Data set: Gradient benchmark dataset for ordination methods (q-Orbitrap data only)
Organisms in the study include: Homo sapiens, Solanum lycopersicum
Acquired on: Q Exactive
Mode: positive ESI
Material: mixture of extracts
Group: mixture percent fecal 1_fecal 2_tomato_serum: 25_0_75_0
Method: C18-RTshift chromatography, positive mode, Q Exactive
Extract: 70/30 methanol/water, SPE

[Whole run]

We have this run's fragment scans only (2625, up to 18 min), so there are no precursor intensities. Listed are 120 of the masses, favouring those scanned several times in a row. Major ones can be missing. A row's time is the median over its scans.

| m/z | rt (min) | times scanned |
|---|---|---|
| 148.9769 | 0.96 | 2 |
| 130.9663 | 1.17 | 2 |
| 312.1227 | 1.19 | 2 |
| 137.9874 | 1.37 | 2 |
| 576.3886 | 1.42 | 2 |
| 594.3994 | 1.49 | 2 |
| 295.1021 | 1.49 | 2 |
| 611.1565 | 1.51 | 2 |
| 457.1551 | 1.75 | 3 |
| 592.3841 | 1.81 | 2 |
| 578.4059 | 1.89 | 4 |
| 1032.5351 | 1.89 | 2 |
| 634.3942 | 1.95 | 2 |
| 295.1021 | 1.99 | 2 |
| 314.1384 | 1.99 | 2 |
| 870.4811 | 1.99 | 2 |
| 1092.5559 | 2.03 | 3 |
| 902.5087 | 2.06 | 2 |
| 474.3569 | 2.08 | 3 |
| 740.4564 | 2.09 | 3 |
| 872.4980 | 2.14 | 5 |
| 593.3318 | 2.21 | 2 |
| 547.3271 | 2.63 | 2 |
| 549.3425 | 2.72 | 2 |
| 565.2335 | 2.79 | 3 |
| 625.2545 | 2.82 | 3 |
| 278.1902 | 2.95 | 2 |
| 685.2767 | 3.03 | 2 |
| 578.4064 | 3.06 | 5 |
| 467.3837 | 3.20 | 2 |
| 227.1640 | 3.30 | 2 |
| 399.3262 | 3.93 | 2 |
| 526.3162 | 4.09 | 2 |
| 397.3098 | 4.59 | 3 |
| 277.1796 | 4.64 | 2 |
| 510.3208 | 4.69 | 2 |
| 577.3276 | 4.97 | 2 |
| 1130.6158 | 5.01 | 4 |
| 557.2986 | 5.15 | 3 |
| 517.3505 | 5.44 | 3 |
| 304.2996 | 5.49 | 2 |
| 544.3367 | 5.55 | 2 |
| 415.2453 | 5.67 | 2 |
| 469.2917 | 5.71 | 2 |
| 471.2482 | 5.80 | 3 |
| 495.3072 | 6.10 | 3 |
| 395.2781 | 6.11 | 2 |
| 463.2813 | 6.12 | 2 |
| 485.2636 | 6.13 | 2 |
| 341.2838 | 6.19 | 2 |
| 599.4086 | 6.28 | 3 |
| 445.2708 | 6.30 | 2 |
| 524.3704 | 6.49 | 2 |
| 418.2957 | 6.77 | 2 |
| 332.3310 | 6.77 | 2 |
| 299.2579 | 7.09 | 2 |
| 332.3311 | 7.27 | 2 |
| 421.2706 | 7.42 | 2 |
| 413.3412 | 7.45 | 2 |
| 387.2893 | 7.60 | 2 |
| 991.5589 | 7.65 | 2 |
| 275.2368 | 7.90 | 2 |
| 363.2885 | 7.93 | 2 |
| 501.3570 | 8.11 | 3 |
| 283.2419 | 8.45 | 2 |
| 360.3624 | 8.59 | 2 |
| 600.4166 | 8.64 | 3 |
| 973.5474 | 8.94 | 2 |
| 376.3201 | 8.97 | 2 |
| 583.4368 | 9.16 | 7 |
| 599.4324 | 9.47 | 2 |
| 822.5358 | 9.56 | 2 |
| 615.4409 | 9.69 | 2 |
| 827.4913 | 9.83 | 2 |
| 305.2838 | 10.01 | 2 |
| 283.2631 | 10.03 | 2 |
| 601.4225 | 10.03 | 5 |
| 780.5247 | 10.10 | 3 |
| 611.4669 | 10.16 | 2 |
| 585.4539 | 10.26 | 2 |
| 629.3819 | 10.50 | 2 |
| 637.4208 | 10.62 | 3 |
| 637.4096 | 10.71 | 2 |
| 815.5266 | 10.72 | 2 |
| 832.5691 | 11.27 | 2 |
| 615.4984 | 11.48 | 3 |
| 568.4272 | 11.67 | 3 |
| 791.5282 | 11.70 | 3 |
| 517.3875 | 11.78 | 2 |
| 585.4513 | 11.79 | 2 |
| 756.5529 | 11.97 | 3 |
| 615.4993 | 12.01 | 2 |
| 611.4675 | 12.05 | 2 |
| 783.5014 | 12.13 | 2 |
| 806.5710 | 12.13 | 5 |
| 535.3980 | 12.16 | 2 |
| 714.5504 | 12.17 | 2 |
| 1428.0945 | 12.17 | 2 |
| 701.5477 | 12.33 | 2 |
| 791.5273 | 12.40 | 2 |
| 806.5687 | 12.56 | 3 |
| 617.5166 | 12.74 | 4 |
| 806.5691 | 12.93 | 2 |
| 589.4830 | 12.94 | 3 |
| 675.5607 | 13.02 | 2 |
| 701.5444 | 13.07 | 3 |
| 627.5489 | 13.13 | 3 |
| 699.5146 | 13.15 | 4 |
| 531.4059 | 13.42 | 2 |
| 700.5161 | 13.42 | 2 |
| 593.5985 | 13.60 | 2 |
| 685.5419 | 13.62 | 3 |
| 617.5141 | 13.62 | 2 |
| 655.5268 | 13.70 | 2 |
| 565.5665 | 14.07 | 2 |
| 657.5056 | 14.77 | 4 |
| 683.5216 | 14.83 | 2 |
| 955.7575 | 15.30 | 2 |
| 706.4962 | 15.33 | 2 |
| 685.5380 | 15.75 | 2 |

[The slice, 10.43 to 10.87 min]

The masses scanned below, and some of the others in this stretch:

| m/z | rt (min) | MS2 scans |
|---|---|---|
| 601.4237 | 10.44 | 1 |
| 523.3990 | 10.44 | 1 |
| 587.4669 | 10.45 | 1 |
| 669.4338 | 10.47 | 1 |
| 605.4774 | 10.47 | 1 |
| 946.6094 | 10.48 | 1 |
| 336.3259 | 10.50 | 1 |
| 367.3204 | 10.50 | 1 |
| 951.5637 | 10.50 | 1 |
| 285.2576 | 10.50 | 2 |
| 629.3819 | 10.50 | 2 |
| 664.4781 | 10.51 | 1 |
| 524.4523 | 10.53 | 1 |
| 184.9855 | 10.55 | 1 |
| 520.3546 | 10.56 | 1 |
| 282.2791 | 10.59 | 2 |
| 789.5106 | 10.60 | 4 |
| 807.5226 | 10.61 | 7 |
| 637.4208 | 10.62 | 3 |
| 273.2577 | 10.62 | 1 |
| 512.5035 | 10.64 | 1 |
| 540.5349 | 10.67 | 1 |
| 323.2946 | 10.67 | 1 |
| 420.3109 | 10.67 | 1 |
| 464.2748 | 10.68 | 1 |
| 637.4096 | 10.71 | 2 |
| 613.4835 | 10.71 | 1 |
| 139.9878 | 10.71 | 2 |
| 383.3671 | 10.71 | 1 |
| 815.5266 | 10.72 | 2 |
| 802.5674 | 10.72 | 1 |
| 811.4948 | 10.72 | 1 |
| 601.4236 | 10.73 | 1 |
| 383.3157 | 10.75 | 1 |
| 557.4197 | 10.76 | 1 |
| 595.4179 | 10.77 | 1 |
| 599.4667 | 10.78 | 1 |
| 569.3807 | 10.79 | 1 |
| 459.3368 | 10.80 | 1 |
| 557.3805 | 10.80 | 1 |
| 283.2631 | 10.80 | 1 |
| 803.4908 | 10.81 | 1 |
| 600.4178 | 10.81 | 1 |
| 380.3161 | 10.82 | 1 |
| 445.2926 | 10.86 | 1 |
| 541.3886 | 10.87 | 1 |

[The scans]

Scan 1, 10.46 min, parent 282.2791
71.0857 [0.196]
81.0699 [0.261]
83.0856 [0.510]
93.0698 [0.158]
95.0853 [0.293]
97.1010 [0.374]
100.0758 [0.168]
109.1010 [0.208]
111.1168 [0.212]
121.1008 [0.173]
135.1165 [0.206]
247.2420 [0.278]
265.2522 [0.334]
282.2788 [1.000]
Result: A weak lead: FA 18:1 amide, C18H35NO, [M+H]+.
Peak assignments: m/z 71.0857 C5H11+; m/z 81.0699 C6H9+; m/z 83.0856 C6H11+; m/z 93.0698 C7H9+; m/z 95.0853 C7H11+; m/z 97.1010 C7H13+; m/z 100.0758 C5H10NO+; m/z 109.1010 C8H13+; m/z 111.1168 C8H15+; m/z 247.2420 C18H31+; m/z 265.2522 C18H33O+; m/z 282.2788 precursor

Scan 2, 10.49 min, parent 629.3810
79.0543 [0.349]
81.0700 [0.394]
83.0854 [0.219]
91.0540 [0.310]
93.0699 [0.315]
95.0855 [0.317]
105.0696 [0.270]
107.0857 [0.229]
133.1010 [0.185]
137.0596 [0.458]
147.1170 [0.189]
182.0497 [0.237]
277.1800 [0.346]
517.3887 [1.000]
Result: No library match. Formula: undetermined. Small ions: 137.0596 C8H9O2+, 107.0857 C8H11+, 105.0696 C8H9+, 95.0855 C7H11+, 93.0699 C7H9+, 91.0540 C7H7+, 83.0854 C6H11+, 81.0700 C6H9+, 79.0543 C6H7+. Commonly read as 91.0540 (benzyl or tropylium), though other structures fit.

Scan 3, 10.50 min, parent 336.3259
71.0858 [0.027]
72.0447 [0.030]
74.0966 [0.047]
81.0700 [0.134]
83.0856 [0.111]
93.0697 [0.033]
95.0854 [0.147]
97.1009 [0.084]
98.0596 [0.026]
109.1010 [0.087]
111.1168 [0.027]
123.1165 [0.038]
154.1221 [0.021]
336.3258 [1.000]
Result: A weak lead: FA 18:2 amide of isobutylamine, C22H41NO, [M+H]+.
Peak assignments: m/z 71.0858 C5H11+; m/z 72.0447 C3H6NO+; m/z 74.0966 C4H12N+; m/z 81.0700 C6H9+; m/z 83.0856 C6H11+; m/z 93.0697 C7H9+; m/z 95.0854 C7H11+; m/z 97.1009 C7H13+; m/z 98.0596 C5H8NO+; m/z 109.1010 C8H13+; m/z 111.1168 C8H15+; m/z 154.1221 C9H16NO+; m/z 336.3258 precursor

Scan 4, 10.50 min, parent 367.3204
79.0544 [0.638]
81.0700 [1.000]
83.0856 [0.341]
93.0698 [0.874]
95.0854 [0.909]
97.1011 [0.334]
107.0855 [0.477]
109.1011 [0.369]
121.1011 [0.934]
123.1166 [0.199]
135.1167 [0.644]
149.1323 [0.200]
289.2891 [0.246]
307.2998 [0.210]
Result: Ion formula C23H43O3+; adduct and structure open.
Peak assignments: m/z 79.0544 C6H7+; m/z 81.0700 C6H9+; m/z 83.0856 C6H11+; m/z 93.0698 C7H9+; m/z 95.0854 C7H11+; m/z 97.1011 C7H13+; m/z 107.0855 C8H11+; m/z 109.1011 C8H13+; m/z 149.1323 C11H17+; m/z 289.2891 C21H37+; m/z 307.2998 C21H39O+

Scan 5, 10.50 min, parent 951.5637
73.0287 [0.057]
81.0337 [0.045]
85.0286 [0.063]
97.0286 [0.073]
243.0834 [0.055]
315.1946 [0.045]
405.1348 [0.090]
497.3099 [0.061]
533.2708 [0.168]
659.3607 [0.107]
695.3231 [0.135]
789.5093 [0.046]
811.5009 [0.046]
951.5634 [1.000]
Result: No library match. Formula: undetermined. Losses from the precursor: C6H10O5 to 789.5093. Small ions: 97.0286 C5H5O2+, 85.0286 C4H5O2+, 81.0337 C5H5O+, 73.0287 C3H5O2+.

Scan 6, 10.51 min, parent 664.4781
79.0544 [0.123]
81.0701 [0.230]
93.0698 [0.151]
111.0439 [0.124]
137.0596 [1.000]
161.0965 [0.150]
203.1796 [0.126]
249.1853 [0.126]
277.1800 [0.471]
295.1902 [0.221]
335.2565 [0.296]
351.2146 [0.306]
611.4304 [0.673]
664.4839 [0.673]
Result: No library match. Formula: undetermined. Small ions: 137.0596 C8H9O2+, 111.0439 C6H7O2+, 93.0698 C7H9+, 81.0701 C6H9+, 79.0544 C6H7+.

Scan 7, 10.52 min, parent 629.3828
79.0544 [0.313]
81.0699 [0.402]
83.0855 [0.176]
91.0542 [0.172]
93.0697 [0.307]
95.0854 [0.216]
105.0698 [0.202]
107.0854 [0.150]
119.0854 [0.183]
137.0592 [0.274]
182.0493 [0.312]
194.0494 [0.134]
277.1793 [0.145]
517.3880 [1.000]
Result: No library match. Formula: undetermined. Small ions: 119.0854 C9H11+, 107.0854 C8H11+, 105.0698 C8H9+, 95.0854 C7H11+, 93.0697 C7H9+, 91.0542 C7H7+, 83.0855 C6H11+, 81.0699 C6H9+, 79.0544 C6H7+. Commonly read as 91.0542 (benzyl or tropylium), though other structures fit.

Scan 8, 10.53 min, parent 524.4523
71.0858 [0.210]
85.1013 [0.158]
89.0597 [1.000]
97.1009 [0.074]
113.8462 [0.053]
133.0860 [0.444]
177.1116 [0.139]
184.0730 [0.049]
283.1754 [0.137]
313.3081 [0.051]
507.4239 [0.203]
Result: Likely formula C28H58O7 ([M+NH4]+, ion C28H62NO7+). Class: Organooxygen compounds.
Peak assignments: m/z 71.0858 C5H11+; m/z 85.1013 C6H13+; m/z 97.1009 C7H13+; m/z 283.1754 C12H27O7+; m/z 507.4239 C28H59O7+
Possible structures for C28H58O7 [M+NH4]+ (probability): 0.49 CCCCCCCCCCCCCCCCOCCOCCOCCOCCOCCOCCO; 0.51 none of these

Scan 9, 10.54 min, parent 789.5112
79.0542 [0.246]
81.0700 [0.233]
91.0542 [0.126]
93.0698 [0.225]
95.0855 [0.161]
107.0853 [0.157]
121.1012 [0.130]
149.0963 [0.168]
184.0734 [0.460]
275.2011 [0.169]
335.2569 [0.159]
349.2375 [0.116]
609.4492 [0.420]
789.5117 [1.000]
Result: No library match. Formula: undetermined. Losses from the precursor: C6H12O6 to 609.4492. Small ions: 149.0963 C10H13O+, 107.0853 C8H11+, 95.0855 C7H11+, 93.0698 C7H9+, 91.0542 C7H7+, 81.0700 C6H9+, 79.0542 C6H7+. Commonly read as 91.0542 (benzyl or tropylium), though other structures fit.

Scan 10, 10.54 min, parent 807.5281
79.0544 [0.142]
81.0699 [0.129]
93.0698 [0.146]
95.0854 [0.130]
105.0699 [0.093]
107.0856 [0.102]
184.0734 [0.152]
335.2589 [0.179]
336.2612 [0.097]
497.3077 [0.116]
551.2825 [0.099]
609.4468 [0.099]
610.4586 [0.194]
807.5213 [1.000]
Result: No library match. Formula: undetermined. Small ions: 107.0856 C8H11+, 105.0699 C8H9+, 95.0854 C7H11+, 93.0698 C7H9+, 81.0699 C6H9+, 79.0544 C6H7+.

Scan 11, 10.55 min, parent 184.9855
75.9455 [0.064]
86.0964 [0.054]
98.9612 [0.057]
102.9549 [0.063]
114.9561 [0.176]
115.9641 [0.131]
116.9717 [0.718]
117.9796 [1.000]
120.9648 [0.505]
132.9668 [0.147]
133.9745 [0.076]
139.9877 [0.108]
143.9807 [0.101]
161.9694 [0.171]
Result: Likely inorganic or metal-containing ion.

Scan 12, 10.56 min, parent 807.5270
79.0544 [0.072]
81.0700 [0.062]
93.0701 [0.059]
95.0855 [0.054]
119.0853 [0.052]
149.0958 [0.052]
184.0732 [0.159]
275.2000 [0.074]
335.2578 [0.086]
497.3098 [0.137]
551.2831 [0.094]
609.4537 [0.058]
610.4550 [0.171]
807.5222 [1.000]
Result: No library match. Formula: undetermined. Small ions: 149.0958 C10H13O+, 119.0853 C9H11+, 95.0855 C7H11+, 93.0701 C7H9+, 81.0700 C6H9+, 79.0544 C6H7+.

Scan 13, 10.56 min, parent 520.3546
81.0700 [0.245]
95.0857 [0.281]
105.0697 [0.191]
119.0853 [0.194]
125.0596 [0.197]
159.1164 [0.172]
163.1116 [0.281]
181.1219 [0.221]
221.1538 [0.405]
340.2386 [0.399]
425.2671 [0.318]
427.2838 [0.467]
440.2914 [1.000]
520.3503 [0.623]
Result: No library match. Formula candidates: C30H51NO4P+, score 0.84. Assuming C30H51NO4P+: assigned ions: 440.2914 C24H43NO4P+, 163.1116 C11H15O+, 159.1164 C12H15+, 119.0853 C9H11+, 105.0697 C8H9+, 95.0857 C7H11+, 81.0700 C6H9+.

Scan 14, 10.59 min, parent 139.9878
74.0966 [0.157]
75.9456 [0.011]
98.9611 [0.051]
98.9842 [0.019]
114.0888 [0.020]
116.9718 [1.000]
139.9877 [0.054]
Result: Likely inorganic or metal-containing ion. This scan alone may not settle the call.

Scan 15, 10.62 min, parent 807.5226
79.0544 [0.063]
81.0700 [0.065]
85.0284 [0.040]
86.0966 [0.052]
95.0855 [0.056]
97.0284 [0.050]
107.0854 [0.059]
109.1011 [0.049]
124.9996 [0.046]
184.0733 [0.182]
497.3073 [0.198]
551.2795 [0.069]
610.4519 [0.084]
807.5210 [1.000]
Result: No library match. Formula: undetermined. Small ions: 109.1011 C8H13+, 107.0854 C8H11+, 97.0284 C5H5O2+, 95.0855 C7H11+, 86.0966 C5H12N+, 85.0284 C4H5O2+, 81.0700 C6H9+, 79.0544 C6H7+.

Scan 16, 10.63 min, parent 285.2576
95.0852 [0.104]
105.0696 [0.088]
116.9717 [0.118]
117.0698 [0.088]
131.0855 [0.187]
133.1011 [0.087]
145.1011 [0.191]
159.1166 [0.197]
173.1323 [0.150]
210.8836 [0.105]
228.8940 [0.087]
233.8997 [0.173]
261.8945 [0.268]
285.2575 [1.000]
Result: Ion formula C21H33+; adduct and structure open.
Peak assignments: m/z 95.0852 C7H11+; m/z 105.0696 C8H9+; m/z 117.0698 C9H9+; m/z 131.0855 C10H11+; m/z 145.1011 C11H13+; m/z 159.1166 C12H15+; m/z 173.1323 C13H17+; m/z 285.2575 precursor

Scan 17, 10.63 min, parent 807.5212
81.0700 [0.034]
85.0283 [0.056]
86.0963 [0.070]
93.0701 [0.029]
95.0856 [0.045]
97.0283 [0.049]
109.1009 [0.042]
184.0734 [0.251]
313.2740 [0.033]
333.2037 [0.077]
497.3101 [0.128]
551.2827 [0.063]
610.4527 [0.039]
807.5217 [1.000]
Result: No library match. Formula: undetermined. Small ions: 109.1009 C8H13+, 97.0283 C5H5O2+, 95.0856 C7H11+, 93.0701 C7H9+, 86.0963 C5H12N+, 85.0283 C4H5O2+, 81.0700 C6H9+.

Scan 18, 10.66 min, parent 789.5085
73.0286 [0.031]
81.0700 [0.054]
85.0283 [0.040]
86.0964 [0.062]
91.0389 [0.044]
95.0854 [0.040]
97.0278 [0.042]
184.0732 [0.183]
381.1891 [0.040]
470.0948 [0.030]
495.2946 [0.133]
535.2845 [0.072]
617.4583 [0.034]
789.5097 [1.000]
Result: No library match. Formula: undetermined. Small ions: 95.0854 C7H11+, 91.0389 C3H7O3+, 86.0964 C5H12N+, 85.0283 C4H5O2+, 81.0700 C6H9+, 73.0286 C3H5O2+.

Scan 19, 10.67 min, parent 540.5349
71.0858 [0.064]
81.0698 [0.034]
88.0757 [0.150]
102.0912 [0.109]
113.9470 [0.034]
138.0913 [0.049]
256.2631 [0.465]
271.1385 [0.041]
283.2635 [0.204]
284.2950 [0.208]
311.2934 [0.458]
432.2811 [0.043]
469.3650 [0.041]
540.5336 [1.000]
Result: Ion formula C34H70NO3+; adduct and structure open.
Peak assignments: m/z 71.0858 C5H11+; m/z 81.0698 C6H9+; m/z 88.0757 C4H10NO+; m/z 102.0912 C5H12NO+; m/z 138.0913 C8H12NO+; m/z 256.2631 C16H34NO+; m/z 283.2635 C18H35O2+; m/z 284.2950 C18H38NO+; m/z 311.2934 C20H39O2+; m/z 540.5336 precursor

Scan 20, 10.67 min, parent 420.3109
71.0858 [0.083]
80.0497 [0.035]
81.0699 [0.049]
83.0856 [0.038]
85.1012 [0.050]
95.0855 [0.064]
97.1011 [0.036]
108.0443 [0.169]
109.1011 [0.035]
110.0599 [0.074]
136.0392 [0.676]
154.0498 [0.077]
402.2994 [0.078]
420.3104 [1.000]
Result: Ion formula C25H42NO4+; adduct and structure open.
Peak assignments: m/z 71.0858 C5H11+; m/z 80.0497 C5H6N+; m/z 81.0699 C6H9+; m/z 83.0856 C6H11+; m/z 85.1012 C6H13+; m/z 95.0855 C7H11+; m/z 97.1011 C7H13+; m/z 108.0443 C6H6NO+; m/z 109.1011 C8H13+; m/z 110.0599 C6H8NO+; m/z 136.0392 C7H6NO2+; m/z 154.0498 C7H8NO3+; m/z 402.2994 C25H40NO3+; m/z 420.3104 precursor

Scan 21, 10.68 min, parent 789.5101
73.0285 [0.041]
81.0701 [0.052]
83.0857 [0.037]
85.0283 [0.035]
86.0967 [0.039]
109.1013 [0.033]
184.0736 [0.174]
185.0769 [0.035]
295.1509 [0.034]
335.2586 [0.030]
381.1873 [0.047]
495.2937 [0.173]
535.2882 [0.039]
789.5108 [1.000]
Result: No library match. Formula: undetermined. Small ions: 109.1013 C8H13+, 86.0967 C5H12N+, 85.0283 C4H5O2+, 83.0857 C6H11+, 81.0701 C6H9+, 73.0285 C3H5O2+.

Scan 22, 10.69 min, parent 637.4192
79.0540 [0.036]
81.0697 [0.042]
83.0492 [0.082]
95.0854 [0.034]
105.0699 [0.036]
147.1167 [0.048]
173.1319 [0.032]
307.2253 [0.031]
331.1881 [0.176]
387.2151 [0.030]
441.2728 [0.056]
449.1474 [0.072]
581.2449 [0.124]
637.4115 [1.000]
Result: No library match. Formula: undetermined. Small ions: 173.1319 C13H17+, 105.0699 C8H9+, 95.0854 C7H11+, 83.0492 C5H7O+, 81.0697 C6H9+, 79.0540 C6H7+.

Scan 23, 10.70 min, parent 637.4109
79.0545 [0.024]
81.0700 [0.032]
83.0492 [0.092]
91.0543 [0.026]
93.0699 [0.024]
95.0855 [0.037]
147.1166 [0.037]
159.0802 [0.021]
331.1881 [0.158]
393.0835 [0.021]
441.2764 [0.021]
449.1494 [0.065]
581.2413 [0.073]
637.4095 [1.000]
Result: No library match. Formula: undetermined. Small ions: 95.0855 C7H11+, 93.0699 C7H9+, 91.0543 C7H7+, 83.0492 C5H7O+, 81.0700 C6H9+, 79.0545 C6H7+. Commonly read as 91.0543 (benzyl or tropylium), though other structures fit.

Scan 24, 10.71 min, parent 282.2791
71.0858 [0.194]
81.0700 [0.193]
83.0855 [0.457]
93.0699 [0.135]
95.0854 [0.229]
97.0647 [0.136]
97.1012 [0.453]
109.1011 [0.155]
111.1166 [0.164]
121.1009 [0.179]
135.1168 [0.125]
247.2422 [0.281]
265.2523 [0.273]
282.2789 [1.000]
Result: A weak lead: FA 18:1 amide, C18H35NO, [M+H]+.
Peak assignments: m/z 71.0858 C5H11+; m/z 81.0700 C6H9+; m/z 83.0855 C6H11+; m/z 93.0699 C7H9+; m/z 95.0854 C7H11+; m/z 97.0647 C6H9O+; m/z 97.1012 C7H13+; m/z 109.1011 C8H13+; m/z 111.1166 C8H15+; m/z 247.2422 C18H31+; m/z 265.2523 C18H33O+; m/z 282.2789 precursor

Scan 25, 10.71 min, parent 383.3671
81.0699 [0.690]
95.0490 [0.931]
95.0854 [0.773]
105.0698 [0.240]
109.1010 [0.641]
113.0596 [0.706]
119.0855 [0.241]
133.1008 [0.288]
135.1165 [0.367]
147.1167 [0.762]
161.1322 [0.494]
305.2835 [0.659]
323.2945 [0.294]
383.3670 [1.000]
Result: Ion formula C28H47+; adduct and structure open. Class: Steroids and steroid derivatives.
Peak assignments: m/z 81.0699 C6H9+; m/z 95.0854 C7H11+; m/z 105.0698 C8H9+; m/z 109.1010 C8H13+; m/z 119.0855 C9H11+; m/z 161.1322 C12H17+; m/z 383.3670 precursor
Possible structures (probability): 0.26 Campesterol, CC(C)C(C)CCC(C)C1CCC2C3CC=C4CC(O)CCC4(C)C3CCC12C as [M+H-H2O]+; 0.04 6alpha-hydroxycampestanol, CC(C)C(C)CCC(C)C1CCC2C3CC(O)C4CC(O)CCC4(C)C3CCC12C as [M+H-2H2O]+; 0.70 none of these

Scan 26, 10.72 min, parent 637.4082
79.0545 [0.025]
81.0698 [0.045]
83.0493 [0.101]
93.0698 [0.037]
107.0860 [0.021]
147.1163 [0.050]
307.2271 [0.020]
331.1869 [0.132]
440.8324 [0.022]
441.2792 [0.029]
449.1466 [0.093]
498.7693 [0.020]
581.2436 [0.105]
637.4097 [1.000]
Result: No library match. Formula: undetermined. Small ions: 107.0860 C8H11+, 93.0698 C7H9+, 83.0493 C5H7O+, 81.0698 C6H9+, 79.0545 C6H7+.

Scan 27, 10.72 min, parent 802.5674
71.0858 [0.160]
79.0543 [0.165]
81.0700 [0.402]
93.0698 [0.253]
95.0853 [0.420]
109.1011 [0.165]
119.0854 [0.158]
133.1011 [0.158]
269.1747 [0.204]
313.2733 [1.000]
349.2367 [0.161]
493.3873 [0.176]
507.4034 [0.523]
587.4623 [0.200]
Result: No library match. Formula: undetermined. Small ions: 119.0854 C9H11+, 109.1011 C8H13+, 95.0853 C7H11+, 93.0698 C7H9+, 81.0700 C6H9+, 79.0543 C6H7+, 71.0858 C5H11+.

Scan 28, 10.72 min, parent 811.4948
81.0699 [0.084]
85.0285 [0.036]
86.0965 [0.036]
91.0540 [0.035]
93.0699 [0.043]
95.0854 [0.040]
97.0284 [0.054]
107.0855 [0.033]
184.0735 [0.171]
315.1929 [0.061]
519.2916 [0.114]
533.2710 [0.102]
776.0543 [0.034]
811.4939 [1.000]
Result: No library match. Formula: undetermined. Small ions: 107.0855 C8H11+, 97.0284 C5H5O2+, 95.0854 C7H11+, 93.0699 C7H9+, 91.0540 C7H7+, 86.0965 C5H12N+, 85.0285 C4H5O2+, 81.0699 C6H9+. Commonly read as 91.0540 (benzyl or tropylium), though other structures fit.

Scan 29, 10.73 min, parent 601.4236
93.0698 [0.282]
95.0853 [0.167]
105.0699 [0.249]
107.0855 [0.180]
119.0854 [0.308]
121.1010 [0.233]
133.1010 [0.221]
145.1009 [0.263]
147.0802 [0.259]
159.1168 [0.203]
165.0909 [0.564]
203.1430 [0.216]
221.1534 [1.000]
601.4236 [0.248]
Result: Ion formula C40H57O4+; adduct and structure open. Class: Prenol lipids.
Peak assignments: m/z 93.0698 C7H9+; m/z 95.0853 C7H11+; m/z 105.0699 C8H9+; m/z 107.0855 C8H11+; m/z 119.0854 C9H11+; m/z 145.1009 C11H13+; m/z 147.0802 C10H11O+; m/z 159.1168 C12H15+; m/z 165.0909 C10H13O2+; m/z 203.1430 C14H19O+; m/z 221.1534 C14H21O2+; m/z 601.4236 precursor

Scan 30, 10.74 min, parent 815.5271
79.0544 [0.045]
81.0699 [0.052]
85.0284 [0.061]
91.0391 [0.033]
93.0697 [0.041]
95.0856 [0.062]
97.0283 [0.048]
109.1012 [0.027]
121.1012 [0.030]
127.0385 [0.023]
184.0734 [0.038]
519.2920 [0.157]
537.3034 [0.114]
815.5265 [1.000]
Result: Likely formula C45H76O11 ([M+Na]+, ion C45H76NaO11+).
Peak assignments: m/z 79.0544 C6H7+; m/z 81.0699 C6H9+; m/z 85.0284 C4H5O2+; m/z 91.0391 C3H7O3+; m/z 93.0697 C7H9+; m/z 95.0856 C7H11+; m/z 97.0283 C5H5O2+; m/z 109.1012 C8H13+; m/z 127.0385 C6H7O3+; m/z 519.2920 C27H44NaO8+; m/z 537.3034 C27H46NaO9+; m/z 815.5265 precursor

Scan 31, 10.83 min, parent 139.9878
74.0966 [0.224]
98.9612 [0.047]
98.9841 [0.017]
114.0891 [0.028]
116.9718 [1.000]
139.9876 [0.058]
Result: Likely inorganic or metal-containing ion.

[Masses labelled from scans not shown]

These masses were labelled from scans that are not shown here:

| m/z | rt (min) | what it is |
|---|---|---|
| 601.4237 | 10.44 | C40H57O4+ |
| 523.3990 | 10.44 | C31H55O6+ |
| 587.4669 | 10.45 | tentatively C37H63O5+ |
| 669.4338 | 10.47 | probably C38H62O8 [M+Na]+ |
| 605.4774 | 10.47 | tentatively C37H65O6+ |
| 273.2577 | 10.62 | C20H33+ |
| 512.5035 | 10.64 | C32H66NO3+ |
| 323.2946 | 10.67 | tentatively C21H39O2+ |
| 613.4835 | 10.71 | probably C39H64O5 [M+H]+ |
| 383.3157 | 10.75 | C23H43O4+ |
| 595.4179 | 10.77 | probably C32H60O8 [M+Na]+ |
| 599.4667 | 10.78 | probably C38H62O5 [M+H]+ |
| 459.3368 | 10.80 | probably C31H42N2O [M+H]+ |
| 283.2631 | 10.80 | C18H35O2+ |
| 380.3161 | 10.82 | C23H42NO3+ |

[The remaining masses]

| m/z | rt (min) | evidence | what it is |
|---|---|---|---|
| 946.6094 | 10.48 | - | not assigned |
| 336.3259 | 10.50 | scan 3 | tentatively FA 18:2 amide of isobutylamine, C22H41NO [M+H]+ |
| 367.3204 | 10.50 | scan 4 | C23H43O3+ |
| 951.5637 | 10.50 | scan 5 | not assigned |
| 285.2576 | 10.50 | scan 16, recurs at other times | C21H33+ (perhaps background, or a peak's tail) |
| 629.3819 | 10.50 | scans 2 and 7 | not assigned |
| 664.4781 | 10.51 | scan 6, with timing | probably [M+NH4]+ of the molecule that gives 669.4338 (C38H62O8) |
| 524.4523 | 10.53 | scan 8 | probably C28H58O7 [M+NH4]+ |
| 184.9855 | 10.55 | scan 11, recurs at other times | probably an inorganic or metal-containing ion (perhaps background, or a peak's tail) |
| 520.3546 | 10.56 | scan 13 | not assigned |
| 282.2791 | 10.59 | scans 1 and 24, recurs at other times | tentatively FA 18:1 amide, C18H35NO [M+H]+, usually a lab contaminant (perhaps background, or a peak's tail) |
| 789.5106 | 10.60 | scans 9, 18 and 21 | not assigned |
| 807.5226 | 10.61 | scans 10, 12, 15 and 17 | not assigned |
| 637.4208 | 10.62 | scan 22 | not assigned |
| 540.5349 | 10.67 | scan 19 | C34H70NO3+ |
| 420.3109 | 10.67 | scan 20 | C25H42NO4+ |
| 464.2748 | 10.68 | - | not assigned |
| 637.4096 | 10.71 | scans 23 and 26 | not assigned |
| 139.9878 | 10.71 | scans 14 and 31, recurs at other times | probably an inorganic or metal-containing ion (perhaps background, or a peak's tail) |
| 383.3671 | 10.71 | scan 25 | C28H47+ |
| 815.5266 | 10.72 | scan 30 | probably C45H76O11 [M+Na]+ |
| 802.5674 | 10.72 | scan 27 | not assigned |
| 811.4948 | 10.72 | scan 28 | not assigned |
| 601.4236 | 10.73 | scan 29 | C40H57O4+ |
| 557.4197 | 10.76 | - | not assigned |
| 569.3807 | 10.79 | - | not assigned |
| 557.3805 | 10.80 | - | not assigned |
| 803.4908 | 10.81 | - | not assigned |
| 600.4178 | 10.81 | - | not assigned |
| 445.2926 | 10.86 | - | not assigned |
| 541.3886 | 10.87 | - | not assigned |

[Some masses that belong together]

- At 10.47 min, 2 masses probably come from one molecule, C38H62O8: 669.4338 [M+Na]+ and 664.4781 [M+NH4]+.